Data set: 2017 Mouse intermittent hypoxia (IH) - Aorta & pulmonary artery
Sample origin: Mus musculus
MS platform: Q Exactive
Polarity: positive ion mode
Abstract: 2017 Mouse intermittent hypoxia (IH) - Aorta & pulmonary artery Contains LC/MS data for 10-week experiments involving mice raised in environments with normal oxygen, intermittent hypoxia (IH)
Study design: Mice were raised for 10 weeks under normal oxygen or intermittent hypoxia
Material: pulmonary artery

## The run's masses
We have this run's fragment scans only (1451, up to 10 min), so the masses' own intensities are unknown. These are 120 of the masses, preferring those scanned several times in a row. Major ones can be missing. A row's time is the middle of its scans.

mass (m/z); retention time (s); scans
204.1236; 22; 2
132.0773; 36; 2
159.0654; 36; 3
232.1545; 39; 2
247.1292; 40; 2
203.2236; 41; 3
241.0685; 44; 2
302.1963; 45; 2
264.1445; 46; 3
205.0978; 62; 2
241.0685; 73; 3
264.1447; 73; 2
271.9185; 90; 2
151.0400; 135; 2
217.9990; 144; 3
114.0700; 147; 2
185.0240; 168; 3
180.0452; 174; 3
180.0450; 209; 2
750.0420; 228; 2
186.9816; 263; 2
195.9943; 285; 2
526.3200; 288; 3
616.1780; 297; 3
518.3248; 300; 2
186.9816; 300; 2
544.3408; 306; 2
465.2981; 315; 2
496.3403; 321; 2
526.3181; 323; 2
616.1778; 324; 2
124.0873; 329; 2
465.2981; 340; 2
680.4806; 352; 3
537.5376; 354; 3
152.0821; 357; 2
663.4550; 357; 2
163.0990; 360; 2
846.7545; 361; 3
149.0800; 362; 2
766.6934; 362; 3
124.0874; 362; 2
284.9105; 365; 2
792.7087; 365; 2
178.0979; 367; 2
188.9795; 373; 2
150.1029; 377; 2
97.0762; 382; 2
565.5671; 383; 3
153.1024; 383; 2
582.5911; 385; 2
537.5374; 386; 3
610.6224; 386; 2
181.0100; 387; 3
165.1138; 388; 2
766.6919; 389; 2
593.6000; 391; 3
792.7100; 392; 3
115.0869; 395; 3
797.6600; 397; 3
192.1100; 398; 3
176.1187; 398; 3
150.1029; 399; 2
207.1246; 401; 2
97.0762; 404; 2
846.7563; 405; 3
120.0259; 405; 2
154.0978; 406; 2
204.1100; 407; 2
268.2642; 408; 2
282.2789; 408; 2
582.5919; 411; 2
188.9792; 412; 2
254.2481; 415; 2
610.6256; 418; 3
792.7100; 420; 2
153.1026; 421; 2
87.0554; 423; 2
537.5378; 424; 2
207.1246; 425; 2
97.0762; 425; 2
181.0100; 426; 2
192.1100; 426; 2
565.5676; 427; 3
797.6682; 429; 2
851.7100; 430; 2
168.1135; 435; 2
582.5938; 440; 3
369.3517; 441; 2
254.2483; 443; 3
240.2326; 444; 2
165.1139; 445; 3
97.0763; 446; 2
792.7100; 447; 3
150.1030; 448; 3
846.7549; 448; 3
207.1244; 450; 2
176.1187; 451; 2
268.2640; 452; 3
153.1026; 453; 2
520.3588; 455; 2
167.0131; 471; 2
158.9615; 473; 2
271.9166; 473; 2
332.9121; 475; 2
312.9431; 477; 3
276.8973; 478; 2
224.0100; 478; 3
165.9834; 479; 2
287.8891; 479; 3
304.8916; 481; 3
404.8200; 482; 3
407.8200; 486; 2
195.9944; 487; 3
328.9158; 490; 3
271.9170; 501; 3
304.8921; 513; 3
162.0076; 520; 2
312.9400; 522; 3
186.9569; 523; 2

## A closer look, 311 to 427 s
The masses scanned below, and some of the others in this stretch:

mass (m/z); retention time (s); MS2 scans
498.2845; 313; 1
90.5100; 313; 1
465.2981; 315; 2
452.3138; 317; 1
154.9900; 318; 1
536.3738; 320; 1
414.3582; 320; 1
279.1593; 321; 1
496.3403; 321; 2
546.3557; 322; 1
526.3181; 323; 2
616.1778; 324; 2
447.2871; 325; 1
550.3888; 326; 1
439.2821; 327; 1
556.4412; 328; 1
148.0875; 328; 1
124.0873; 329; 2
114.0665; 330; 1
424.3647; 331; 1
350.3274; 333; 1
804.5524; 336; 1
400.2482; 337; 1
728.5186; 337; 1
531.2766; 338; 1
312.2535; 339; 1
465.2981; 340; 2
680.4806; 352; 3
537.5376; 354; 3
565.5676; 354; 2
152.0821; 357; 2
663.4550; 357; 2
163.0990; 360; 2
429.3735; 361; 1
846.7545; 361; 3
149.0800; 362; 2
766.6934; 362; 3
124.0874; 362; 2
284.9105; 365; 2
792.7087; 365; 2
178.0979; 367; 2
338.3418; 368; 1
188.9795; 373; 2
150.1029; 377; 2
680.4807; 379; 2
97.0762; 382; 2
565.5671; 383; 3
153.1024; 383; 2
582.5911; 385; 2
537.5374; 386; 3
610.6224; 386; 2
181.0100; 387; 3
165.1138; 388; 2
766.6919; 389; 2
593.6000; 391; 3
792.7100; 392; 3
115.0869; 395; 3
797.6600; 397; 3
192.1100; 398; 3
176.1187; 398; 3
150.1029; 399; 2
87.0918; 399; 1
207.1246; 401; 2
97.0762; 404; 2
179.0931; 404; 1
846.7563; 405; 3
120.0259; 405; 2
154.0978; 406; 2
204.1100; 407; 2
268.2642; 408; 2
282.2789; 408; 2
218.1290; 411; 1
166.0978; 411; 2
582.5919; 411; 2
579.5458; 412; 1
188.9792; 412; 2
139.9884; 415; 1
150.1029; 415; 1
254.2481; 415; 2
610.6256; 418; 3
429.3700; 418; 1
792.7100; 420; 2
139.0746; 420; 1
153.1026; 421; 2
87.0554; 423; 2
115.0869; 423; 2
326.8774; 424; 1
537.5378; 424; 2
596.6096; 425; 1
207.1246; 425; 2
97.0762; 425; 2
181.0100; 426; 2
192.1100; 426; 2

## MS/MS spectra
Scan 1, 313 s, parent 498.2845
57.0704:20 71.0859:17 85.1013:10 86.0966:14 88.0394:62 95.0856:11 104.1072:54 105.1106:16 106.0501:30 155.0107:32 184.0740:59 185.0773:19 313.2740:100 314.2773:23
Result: A weak lead: LPS 16:0, C22H44NO9P, [M+H]+.
Annotated peaks:
- m/z 313.2740 C19H37O3+ loss of C3H8NO6P
- m/z 184.0740 C5H15NO4P+
- m/z 155.0107 C3H8O5P+
- m/z 106.0501 C3H8NO3+
- m/z 104.1072 C5H14NO+
- m/z 95.0856 C7H11+
- m/z 88.0394 C3H6NO2+
- m/z 86.0966 C5H12N+
- m/z 85.1013 C6H13+
- m/z 71.0859 C5H11+
- m/z 57.0704 C4H9+

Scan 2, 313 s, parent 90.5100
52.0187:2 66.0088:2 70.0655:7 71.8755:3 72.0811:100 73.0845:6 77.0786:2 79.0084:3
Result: Unassigned.

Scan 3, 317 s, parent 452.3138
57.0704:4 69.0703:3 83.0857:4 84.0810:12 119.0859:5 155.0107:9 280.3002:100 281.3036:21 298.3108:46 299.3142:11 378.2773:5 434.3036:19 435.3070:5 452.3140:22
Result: A weak lead: LPE O-17:1, C22H46NO6P, [M+H]+.
Annotated peaks:
- m/z 452.3140 C22H47NO6P+ precursor
- m/z 434.3036 C22H45NO5P+ loss of H2O
- m/z 378.2773 C19H41NO4P+ loss of C3H6O2
- m/z 298.3108 C19H40NO+ loss of C3H7O5P
- m/z 280.3002 C19H38N+ loss of C3H9O6P
- m/z 155.0107 C3H8O5P+
- m/z 119.0859 C9H11+
- m/z 84.0810 C5H10N+
- m/z 83.0857 C6H11+

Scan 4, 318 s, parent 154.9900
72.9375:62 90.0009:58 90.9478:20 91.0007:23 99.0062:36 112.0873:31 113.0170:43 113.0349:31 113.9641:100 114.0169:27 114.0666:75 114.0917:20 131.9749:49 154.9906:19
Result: Reads as iron adduct ion (FeC4H7N2O+). A better scan would help confirm this.

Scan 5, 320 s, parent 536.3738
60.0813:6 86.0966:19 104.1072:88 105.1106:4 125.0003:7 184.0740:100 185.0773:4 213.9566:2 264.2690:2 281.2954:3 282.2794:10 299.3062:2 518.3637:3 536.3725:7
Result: Level 3: LPC 19:1 | C27H54NO7P | [M+H]+.
Annotated peaks:
- m/z 536.3725 C27H55NO7P+ precursor
- m/z 282.2794 C18H36NO+
- m/z 184.0740 C5H15NO4P+
- m/z 125.0003 C2H6O4P+
- m/z 104.1072 C5H14NO+
- m/z 86.0966 C5H12N+
- m/z 60.0813 C3H10N+

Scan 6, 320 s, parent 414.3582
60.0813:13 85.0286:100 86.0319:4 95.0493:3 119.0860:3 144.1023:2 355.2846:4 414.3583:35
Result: acylcarnitine; CAR 17:0; C24H47NO4; [M+H]+. Branching and the place of the chain on the backbone are not determined.
Annotated peaks:
- m/z 414.3583 C24H48NO4+ precursor
- m/z 355.2846 C21H39O4+ loss of C3H9N
- m/z 85.0286 C4H5O2+
- m/z 60.0813 C3H10N+

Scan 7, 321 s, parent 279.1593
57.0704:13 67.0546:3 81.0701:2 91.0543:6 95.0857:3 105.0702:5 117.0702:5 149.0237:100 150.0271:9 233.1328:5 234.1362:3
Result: [M+H]+ of C16H22O4; a weak lead is Dibutyl phthalate, CCCCOC(=O)c1ccccc1C(=O)OCCCC or something close to it. Class: Benzene and substituted derivatives.
Annotated peaks:
- m/z 149.0237 C8H5O3+ loss of C8H18O
- m/z 117.0702 C9H9+ loss of C7H14O4
- m/z 105.0702 C8H9+ loss of C8H14O4
- m/z 91.0543 C7H7+ loss of C9H16O4
- m/z 57.0704 C4H9+

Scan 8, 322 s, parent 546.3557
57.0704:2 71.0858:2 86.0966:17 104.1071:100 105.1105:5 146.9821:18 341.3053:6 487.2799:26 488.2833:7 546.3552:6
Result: Likely formula C26H54NO7P ([M+Na]+, ion C26H54NNaO7P+). Class: Glycerophospholipids.
Annotated peaks:
- m/z 546.3552 C26H54NNaO7P+ precursor
- m/z 487.2799 C23H45NaO7P+ loss of C3H9N
- m/z 341.3053 C21H41O3+
- m/z 146.9821 C2H5NaO4P+
- m/z 104.1071 C5H14NO+
- m/z 86.0966 C5H12N+

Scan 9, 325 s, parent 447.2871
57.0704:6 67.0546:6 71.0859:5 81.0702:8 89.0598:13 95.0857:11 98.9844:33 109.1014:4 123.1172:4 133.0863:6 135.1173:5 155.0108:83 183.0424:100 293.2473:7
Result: Best ion formula, uncertain: C23H44O6P+. Another ion of the same compound would help confirm this.
Annotated peaks:
- m/z 293.2473 C19H33O2+ loss of C4H11O4P
- m/z 183.0424 C5H12O5P+
- m/z 155.0108 C3H8O5P+
- m/z 135.1173 C10H15+
- m/z 123.1172 C9H15+
- m/z 109.1014 C8H13+
- m/z 98.9844 H4O4P+
- m/z 95.0857 C7H11+
- m/z 81.0702 C6H9+
- m/z 71.0859 C5H11+
- m/z 67.0546 C5H7+
- m/z 57.0704 C4H9+

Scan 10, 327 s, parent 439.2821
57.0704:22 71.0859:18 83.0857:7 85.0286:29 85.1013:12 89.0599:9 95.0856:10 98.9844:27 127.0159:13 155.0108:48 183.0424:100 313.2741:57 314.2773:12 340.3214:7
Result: [M+H]+ of C21H43O7P; a weak lead is CCCCCCCCCCCCCCCC(=O)OCC(O)COP(=O)(O)OCC or something close to it. Class: Glycerophospholipids.
Annotated peaks:
- m/z 313.2741 C19H37O3+ loss of C2H7O4P
- m/z 183.0424 C5H12O5P+
- m/z 155.0108 C3H8O5P+
- m/z 127.0159 C2H8O4P+
- m/z 98.9844 H4O4P+
- m/z 95.0856 C7H11+
- m/z 89.0599 C4H9O2+
- m/z 85.1013 C6H13+
- m/z 85.0286 C4H5O2+
- m/z 83.0857 C6H11+
- m/z 71.0859 C5H11+
- m/z 57.0704 C4H9+

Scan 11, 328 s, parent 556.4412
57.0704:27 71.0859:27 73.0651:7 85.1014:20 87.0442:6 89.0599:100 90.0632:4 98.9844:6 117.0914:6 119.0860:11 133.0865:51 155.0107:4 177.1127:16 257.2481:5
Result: Likely Octaethylene glycol monododecyl ether, CCCCCCCCCCCCOCCOCCOCCOCCOCCOCCOCCOCCO or a close isomer (C28H58O9, [M+NH4]+). Class: Organooxygen compounds.
Annotated peaks:
- m/z 257.2481 C16H33O2+
- m/z 177.1127 C8H17O4+
- m/z 133.0865 C6H13O3+
- m/z 119.0860 C9H11+
- m/z 117.0914 C6H13O2+
- m/z 89.0599 C4H9O2+
- m/z 87.0442 C4H7O2+
- m/z 85.1014 C6H13+
- m/z 73.0651 C4H9O+
- m/z 71.0859 C5H11+
- m/z 57.0704 C4H9+

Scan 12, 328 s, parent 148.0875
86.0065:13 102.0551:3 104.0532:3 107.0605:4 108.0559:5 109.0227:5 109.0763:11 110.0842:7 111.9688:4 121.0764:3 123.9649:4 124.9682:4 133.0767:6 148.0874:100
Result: Best ion formula, uncertain: C8H10N3+. The call may need more than this one scan.

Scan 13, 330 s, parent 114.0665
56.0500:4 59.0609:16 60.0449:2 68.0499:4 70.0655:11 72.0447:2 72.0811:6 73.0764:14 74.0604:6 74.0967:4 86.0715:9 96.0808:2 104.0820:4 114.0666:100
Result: Best ion formula, uncertain: C4H8N3O+.

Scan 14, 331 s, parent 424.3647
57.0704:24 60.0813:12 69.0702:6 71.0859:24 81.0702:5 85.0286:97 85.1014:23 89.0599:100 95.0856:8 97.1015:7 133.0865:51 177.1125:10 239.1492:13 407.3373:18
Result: [M+NH4]+ of C22H46O6; a weak lead is Laureth-5, CCCCCCCCCCCCOCCOCCOCCOCCOCCO or something close to it. Class: Organooxygen compounds.
Annotated peaks:
- m/z 407.3373 C22H47O6+ loss of NH3
- m/z 239.1492 C10H23O6+ loss of C12H27N
- m/z 97.1015 C7H13+
- m/z 95.0856 C7H11+
- m/z 85.1014 C6H13+
- m/z 85.0286 C4H5O2+
- m/z 81.0702 C6H9+
- m/z 71.0859 C5H11+
- m/z 69.0702 C5H9+
- m/z 57.0704 C4H9+

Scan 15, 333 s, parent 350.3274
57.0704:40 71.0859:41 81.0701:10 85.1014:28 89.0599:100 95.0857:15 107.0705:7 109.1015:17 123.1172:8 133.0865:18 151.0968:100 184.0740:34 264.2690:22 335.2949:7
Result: Small ions: 133.0865 C6H13O3+, 123.1172 C9H15+, 109.1015 C8H13+, 107.0705 C4H11O3+, 95.0857 C7H11+, 89.0599 C4H9O2+, 85.1014 C6H13+, 81.0701 C6H9+, 71.0859 C5H11+, 57.0704 C4H9+. Possible markers: 133.0865 (polyethylene glycol unit), 89.0599 (polyethylene glycol unit).

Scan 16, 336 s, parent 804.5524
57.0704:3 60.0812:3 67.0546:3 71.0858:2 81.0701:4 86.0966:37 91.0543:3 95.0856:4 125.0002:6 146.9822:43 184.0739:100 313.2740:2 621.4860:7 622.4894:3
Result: Best ion formula, uncertain: C44H80NNaO8P+. Class: Glycerophospholipids.
Annotated peaks:
- m/z 146.9822 C2H5NaO4P+
- m/z 86.0966 C5H12N+

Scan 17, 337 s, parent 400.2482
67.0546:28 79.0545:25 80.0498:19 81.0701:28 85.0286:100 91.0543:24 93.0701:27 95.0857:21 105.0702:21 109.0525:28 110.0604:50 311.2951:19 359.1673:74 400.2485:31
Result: Small ions: 110.0604 C6H8NO+, 105.0702 C8H9+, 95.0857 C7H11+, 93.0701 C7H9+, 91.0543 C7H7+, 85.0286 C4H5O2+, 81.0701 C6H9+, 80.0498 C5H6N+, 79.0545 C6H7+, 67.0546 C5H7+. Possible markers: 91.0543 (benzyl or tropylium).

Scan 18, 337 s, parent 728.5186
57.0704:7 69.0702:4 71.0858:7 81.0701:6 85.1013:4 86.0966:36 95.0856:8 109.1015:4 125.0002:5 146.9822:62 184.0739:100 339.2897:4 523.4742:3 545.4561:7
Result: Best ion formula, uncertain: C38H76NNaO8P+. Class: Glycerophospholipids.
Annotated peaks:
- m/z 146.9822 C2H5NaO4P+
- m/z 109.1015 C8H13+
- m/z 95.0856 C7H11+
- m/z 86.0966 C5H12N+
- m/z 85.1013 C6H13+
- m/z 81.0701 C6H9+
- m/z 71.0858 C5H11+
- m/z 57.0704 C4H9+

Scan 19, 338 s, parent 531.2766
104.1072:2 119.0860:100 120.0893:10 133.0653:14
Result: Formula candidates: C21H43N2O13+, score 0.34. Small ions: 119.0860 C9H11+.

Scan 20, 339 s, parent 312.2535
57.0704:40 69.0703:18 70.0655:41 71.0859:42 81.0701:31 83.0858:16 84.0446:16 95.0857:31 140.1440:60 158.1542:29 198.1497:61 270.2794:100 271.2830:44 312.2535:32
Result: Best ion formula, uncertain: C18H34NO3+.
Annotated peaks:
- m/z 312.2535 C18H34NO3+ precursor
- m/z 198.1497 C11H20NO2+ loss of C7H14O
- m/z 158.1542 C9H20NO+ loss of C9H14O2
- m/z 140.1440 C9H18N+ loss of C9H16O3
- m/z 95.0857 C7H11+
- m/z 84.0446 C4H6NO+
- m/z 83.0858 C6H11+
- m/z 81.0701 C6H9+
- m/z 71.0859 C5H11+
- m/z 70.0655 C4H8N+
- m/z 69.0703 C5H9+
- m/z 57.0704 C4H9+

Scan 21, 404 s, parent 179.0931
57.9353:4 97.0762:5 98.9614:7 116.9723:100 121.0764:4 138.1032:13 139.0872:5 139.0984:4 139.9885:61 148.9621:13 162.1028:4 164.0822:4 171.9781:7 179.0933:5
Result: Best ion formula, uncertain: C8H11N4O+. The call may need more than this one scan. Much of the strong signal is not assigned to this ion.

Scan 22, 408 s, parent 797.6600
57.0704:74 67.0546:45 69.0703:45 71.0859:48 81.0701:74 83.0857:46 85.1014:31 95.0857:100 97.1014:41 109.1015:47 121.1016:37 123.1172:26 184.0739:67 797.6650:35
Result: Small ions: 123.1172 C9H15+, 121.1016 C9H13+, 109.1015 C8H13+, 97.1014 C7H13+, 95.0857 C7H11+, 85.1014 C6H13+, 83.0857 C6H11+, 81.0701 C6H9+, 71.0859 C5H11+, 69.0703 C5H9+, 67.0546 C5H7+, 57.0704 C4H9+.

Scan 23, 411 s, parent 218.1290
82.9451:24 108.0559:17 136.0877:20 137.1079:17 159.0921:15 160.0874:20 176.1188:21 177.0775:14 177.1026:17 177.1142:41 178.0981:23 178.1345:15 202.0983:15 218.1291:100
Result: Mass differences fit C2H2O to 176.1188. Small ions: 160.0874 C9H10N3+, 159.0921 C10H11N2+, 137.1079 C8H13N2+, 108.0559 C5H6N3+. Possible markers: 159.0921 (tryptophan immonium).

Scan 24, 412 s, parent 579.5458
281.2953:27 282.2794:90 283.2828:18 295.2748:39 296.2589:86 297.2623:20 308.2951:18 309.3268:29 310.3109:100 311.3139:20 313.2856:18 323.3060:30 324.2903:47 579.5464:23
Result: Likely formula C36H70N2O3 ([M+H]+, ion C36H71N2O3+).
Annotated peaks:
- m/z 579.5464 C36H71N2O3+ precursor
- m/z 324.2903 C20H38NO2+
- m/z 323.3060 C20H39N2O+
- m/z 313.2856 C18H37N2O2+
- m/z 310.3109 C20H40NO+
- m/z 309.3268 C20H41N2+
- m/z 308.2951 C20H38NO+
- m/z 296.2589 C18H34NO2+
- m/z 295.2748 C18H35N2O+
- m/z 282.2794 C18H36NO+
- m/z 281.2953 C18H37N2+
Ranked candidates for C36H70N2O3 [M+H]+:
- CCCCCCCCCCCCCCCC(=O)NCCN(C(C)=O)C(=O)CCCCCCCCCCCCCCC (in silico): 13%
- CCCCCCCCCCCCCCCC(=O)N(CCNC(C)=O)C(=O)CCCCCCCCCCCCCCC (in silico): 3%
- none of these: 84%

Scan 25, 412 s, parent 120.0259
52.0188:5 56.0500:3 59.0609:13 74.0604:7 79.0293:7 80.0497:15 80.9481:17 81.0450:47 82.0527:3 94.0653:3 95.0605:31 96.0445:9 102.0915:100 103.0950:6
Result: No confident match or formula.

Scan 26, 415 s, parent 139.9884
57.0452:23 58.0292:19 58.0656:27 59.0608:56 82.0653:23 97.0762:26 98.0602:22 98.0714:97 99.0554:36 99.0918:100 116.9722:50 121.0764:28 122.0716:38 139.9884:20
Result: Not annotated.

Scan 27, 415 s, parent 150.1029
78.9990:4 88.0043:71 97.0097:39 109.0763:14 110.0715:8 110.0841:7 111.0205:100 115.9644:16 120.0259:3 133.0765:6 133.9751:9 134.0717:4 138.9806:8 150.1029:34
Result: Best ion formula, uncertain: C8H12N3+. Possibly formed in the source. Much of the strong signal is not assigned to this ion.

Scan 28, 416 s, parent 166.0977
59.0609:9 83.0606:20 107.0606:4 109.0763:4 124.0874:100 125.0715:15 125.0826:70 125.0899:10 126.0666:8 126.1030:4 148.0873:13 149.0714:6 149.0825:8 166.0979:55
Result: Likely formula C8H11N3O ([M+H]+, ion C8H12N3O+).
Annotated peaks:
- m/z 166.0979 C8H12N3O+ precursor
- m/z 149.0714 C8H9N2O+ loss of NH3
- m/z 148.0873 C8H10N3+ loss of H2O
- m/z 126.0666 C5H8N3O+ loss of C3H4
- m/z 125.0715 C6H9N2O+ loss of C2H3N
- m/z 124.0874 C6H10N3+ loss of C2H2O
- m/z 107.0606 C6H7N2+ loss of C2H5NO
- m/z 83.0606 C4H7N2+ loss of C4H5NO
- m/z 59.0609 C2H7N2+ loss of C6H5NO
Ranked candidates for C8H11N3O [M+H]+:
- N-(2,5-dimethylpyrimidin-4-yl)acetamide, CC(=O)Nc1nc(C)ncc1C (in silico): 9%
- CC(=O)Nc1cnc(C)nc1C (in silico): 4%
- CC(=O)Nc1nc(C)cnc1C (in silico): 4%
- none of these: 83%

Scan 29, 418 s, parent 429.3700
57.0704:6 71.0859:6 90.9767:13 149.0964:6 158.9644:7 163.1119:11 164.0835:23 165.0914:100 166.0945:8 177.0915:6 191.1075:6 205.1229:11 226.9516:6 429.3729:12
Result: Formula candidates: C24H49N2O4+, score 0.39. Small ions: 149.0964 C10H13O+, 71.0859 C5H11+, 57.0704 C4H9+.

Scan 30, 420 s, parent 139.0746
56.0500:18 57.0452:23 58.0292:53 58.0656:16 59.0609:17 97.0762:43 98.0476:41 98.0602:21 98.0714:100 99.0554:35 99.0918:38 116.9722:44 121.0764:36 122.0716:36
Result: Small ions: 122.0716 C6H8N3+, 99.0554 C4H7N2O+, 98.0714 C4H8N3+, 98.0602 C5H8NO+, 97.0762 C5H9N2+, 59.0609 C2H7N2+, 58.0656 C3H8N+.

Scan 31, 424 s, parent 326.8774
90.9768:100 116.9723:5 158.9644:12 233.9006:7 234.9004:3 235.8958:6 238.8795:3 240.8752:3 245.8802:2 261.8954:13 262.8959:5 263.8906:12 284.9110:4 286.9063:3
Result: Likely inorganic or metal-containing ion.

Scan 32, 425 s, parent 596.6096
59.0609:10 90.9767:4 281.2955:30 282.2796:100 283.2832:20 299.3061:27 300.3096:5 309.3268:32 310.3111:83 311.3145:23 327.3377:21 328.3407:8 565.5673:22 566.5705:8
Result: [M+NH4]+ of C37H74N2O2; a weak lead is N-[2-(heptadecanoylamino)ethyl]octadecanamide, CCCCCCCCCCCCCCCCCC(=O)NCCNC(=O)CCCCCCCCCCCCCCCC or something close to it.
Annotated peaks:
- m/z 565.5673 C36H73N2O2+ loss of CH5N
- m/z 327.3377 C20H43N2O+
- m/z 310.3111 C20H40NO+
- m/z 309.3268 C20H41N2+
- m/z 299.3061 C18H39N2O+
- m/z 282.2796 C18H36NO+
- m/z 281.2955 C18H37N2+
- m/z 59.0609 C2H7N2+

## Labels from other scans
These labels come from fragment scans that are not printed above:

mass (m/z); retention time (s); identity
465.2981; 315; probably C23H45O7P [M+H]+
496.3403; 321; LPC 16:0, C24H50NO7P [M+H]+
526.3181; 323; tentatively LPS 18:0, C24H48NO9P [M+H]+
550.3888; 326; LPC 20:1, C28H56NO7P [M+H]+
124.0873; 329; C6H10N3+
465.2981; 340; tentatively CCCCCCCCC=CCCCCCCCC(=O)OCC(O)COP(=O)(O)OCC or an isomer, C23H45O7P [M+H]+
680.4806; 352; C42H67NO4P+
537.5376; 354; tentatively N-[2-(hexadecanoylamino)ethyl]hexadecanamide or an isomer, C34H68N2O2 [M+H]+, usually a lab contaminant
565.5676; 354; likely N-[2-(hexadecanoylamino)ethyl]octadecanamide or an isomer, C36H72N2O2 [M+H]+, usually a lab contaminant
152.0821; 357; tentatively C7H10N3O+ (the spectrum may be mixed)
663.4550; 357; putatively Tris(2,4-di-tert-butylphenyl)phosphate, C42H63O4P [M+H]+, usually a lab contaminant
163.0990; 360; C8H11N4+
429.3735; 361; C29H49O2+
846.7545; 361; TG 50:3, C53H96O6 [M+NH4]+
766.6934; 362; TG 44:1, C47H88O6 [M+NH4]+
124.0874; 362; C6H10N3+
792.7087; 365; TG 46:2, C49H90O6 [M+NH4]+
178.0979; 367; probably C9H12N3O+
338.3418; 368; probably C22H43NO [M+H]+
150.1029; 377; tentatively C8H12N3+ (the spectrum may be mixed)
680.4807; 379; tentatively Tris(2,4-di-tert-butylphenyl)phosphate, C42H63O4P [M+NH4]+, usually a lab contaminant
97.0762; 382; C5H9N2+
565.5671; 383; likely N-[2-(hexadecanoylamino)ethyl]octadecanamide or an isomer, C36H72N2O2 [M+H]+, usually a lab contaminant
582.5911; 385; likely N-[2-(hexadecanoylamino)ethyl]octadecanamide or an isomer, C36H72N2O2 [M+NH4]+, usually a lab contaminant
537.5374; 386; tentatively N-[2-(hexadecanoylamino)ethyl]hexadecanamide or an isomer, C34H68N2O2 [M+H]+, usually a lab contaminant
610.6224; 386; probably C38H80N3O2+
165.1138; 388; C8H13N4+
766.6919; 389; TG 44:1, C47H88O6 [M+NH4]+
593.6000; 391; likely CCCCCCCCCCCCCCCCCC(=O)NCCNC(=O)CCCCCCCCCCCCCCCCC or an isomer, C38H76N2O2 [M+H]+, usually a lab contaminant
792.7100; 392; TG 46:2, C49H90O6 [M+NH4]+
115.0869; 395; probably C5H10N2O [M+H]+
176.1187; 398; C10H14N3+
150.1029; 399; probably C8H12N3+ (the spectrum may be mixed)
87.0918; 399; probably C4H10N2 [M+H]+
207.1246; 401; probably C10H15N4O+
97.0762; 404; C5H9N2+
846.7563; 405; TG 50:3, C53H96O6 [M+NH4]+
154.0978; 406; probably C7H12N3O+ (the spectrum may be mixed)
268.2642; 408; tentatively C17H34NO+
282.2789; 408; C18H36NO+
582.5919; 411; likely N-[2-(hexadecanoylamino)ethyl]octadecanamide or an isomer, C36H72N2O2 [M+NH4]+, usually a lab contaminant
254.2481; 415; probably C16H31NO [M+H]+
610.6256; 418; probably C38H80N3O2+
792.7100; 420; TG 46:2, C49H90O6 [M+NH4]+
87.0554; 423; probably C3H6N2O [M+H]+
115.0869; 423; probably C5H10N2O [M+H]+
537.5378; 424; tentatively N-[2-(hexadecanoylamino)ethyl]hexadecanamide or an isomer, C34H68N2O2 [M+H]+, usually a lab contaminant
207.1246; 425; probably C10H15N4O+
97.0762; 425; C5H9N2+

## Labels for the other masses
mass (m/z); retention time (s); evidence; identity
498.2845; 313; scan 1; tentatively LPS 16:0, C22H44NO9P [M+H]+
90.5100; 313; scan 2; unknown
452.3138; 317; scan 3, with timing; tentatively LPE O-17:1, C22H46NO6P [M+H]+, though it may just be [M+K]+ of the molecule that gives 414.3582 (CAR 17:0)
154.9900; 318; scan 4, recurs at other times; probably an iron adduct ion (perhaps background, or a peak's tail)
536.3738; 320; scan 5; LPC 19:1, C27H54NO7P [M+H]+
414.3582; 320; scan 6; CAR 17:0, C24H47NO4 [M+H]+
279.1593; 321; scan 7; tentatively Dibutyl phthalate or an isomer, C16H22O4 [M+H]+, usually a lab contaminant
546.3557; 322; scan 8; probably C26H54NO7P [M+Na]+
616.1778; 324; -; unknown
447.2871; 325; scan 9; tentatively C23H44O6P+
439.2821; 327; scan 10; tentatively CCCCCCCCCCCCCCCC(=O)OCC(O)COP(=O)(O)OCC or an isomer, C21H43O7P [M+H]+
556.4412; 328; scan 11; likely Octaethylene glycol monododecyl ether or an isomer, C28H58O9 [M+NH4]+, usually a lab contaminant
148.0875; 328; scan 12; tentatively C8H10N3+
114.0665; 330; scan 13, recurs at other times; tentatively C4H8N3O+ (perhaps background, or a peak's tail)
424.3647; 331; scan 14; tentatively Laureth-5 or an isomer, C22H46O6 [M+NH4]+, usually a lab contaminant
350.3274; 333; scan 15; unknown
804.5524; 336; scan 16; tentatively C44H80NNaO8P+
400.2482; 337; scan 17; unknown
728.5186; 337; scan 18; tentatively C38H76NNaO8P+
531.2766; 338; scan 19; unknown
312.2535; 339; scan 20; tentatively C18H34NO3+
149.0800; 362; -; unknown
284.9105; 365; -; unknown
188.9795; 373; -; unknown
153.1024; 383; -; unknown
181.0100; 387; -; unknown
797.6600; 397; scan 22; unknown
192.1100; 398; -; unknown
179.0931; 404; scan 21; tentatively C8H11N4O+ (the spectrum may be mixed)
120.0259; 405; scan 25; unknown
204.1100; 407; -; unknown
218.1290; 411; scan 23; unknown
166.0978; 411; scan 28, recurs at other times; probably C8H11N3O [M+H]+ (perhaps background, or a peak's tail)
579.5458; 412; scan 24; probably C36H70N2O3 [M+H]+
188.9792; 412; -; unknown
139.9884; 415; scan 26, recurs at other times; unknown (perhaps background, or a peak's tail)
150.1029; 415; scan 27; tentatively C8H12N3+ (the spectrum may be mixed)
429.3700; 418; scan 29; unknown
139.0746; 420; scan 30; unknown
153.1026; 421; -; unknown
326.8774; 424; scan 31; probably an inorganic or metal-containing ion
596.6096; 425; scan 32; tentatively N-[2-(heptadecanoylamino)ethyl]octadecanamide or an isomer, C37H74N2O2 [M+NH4]+, usually a lab contaminant
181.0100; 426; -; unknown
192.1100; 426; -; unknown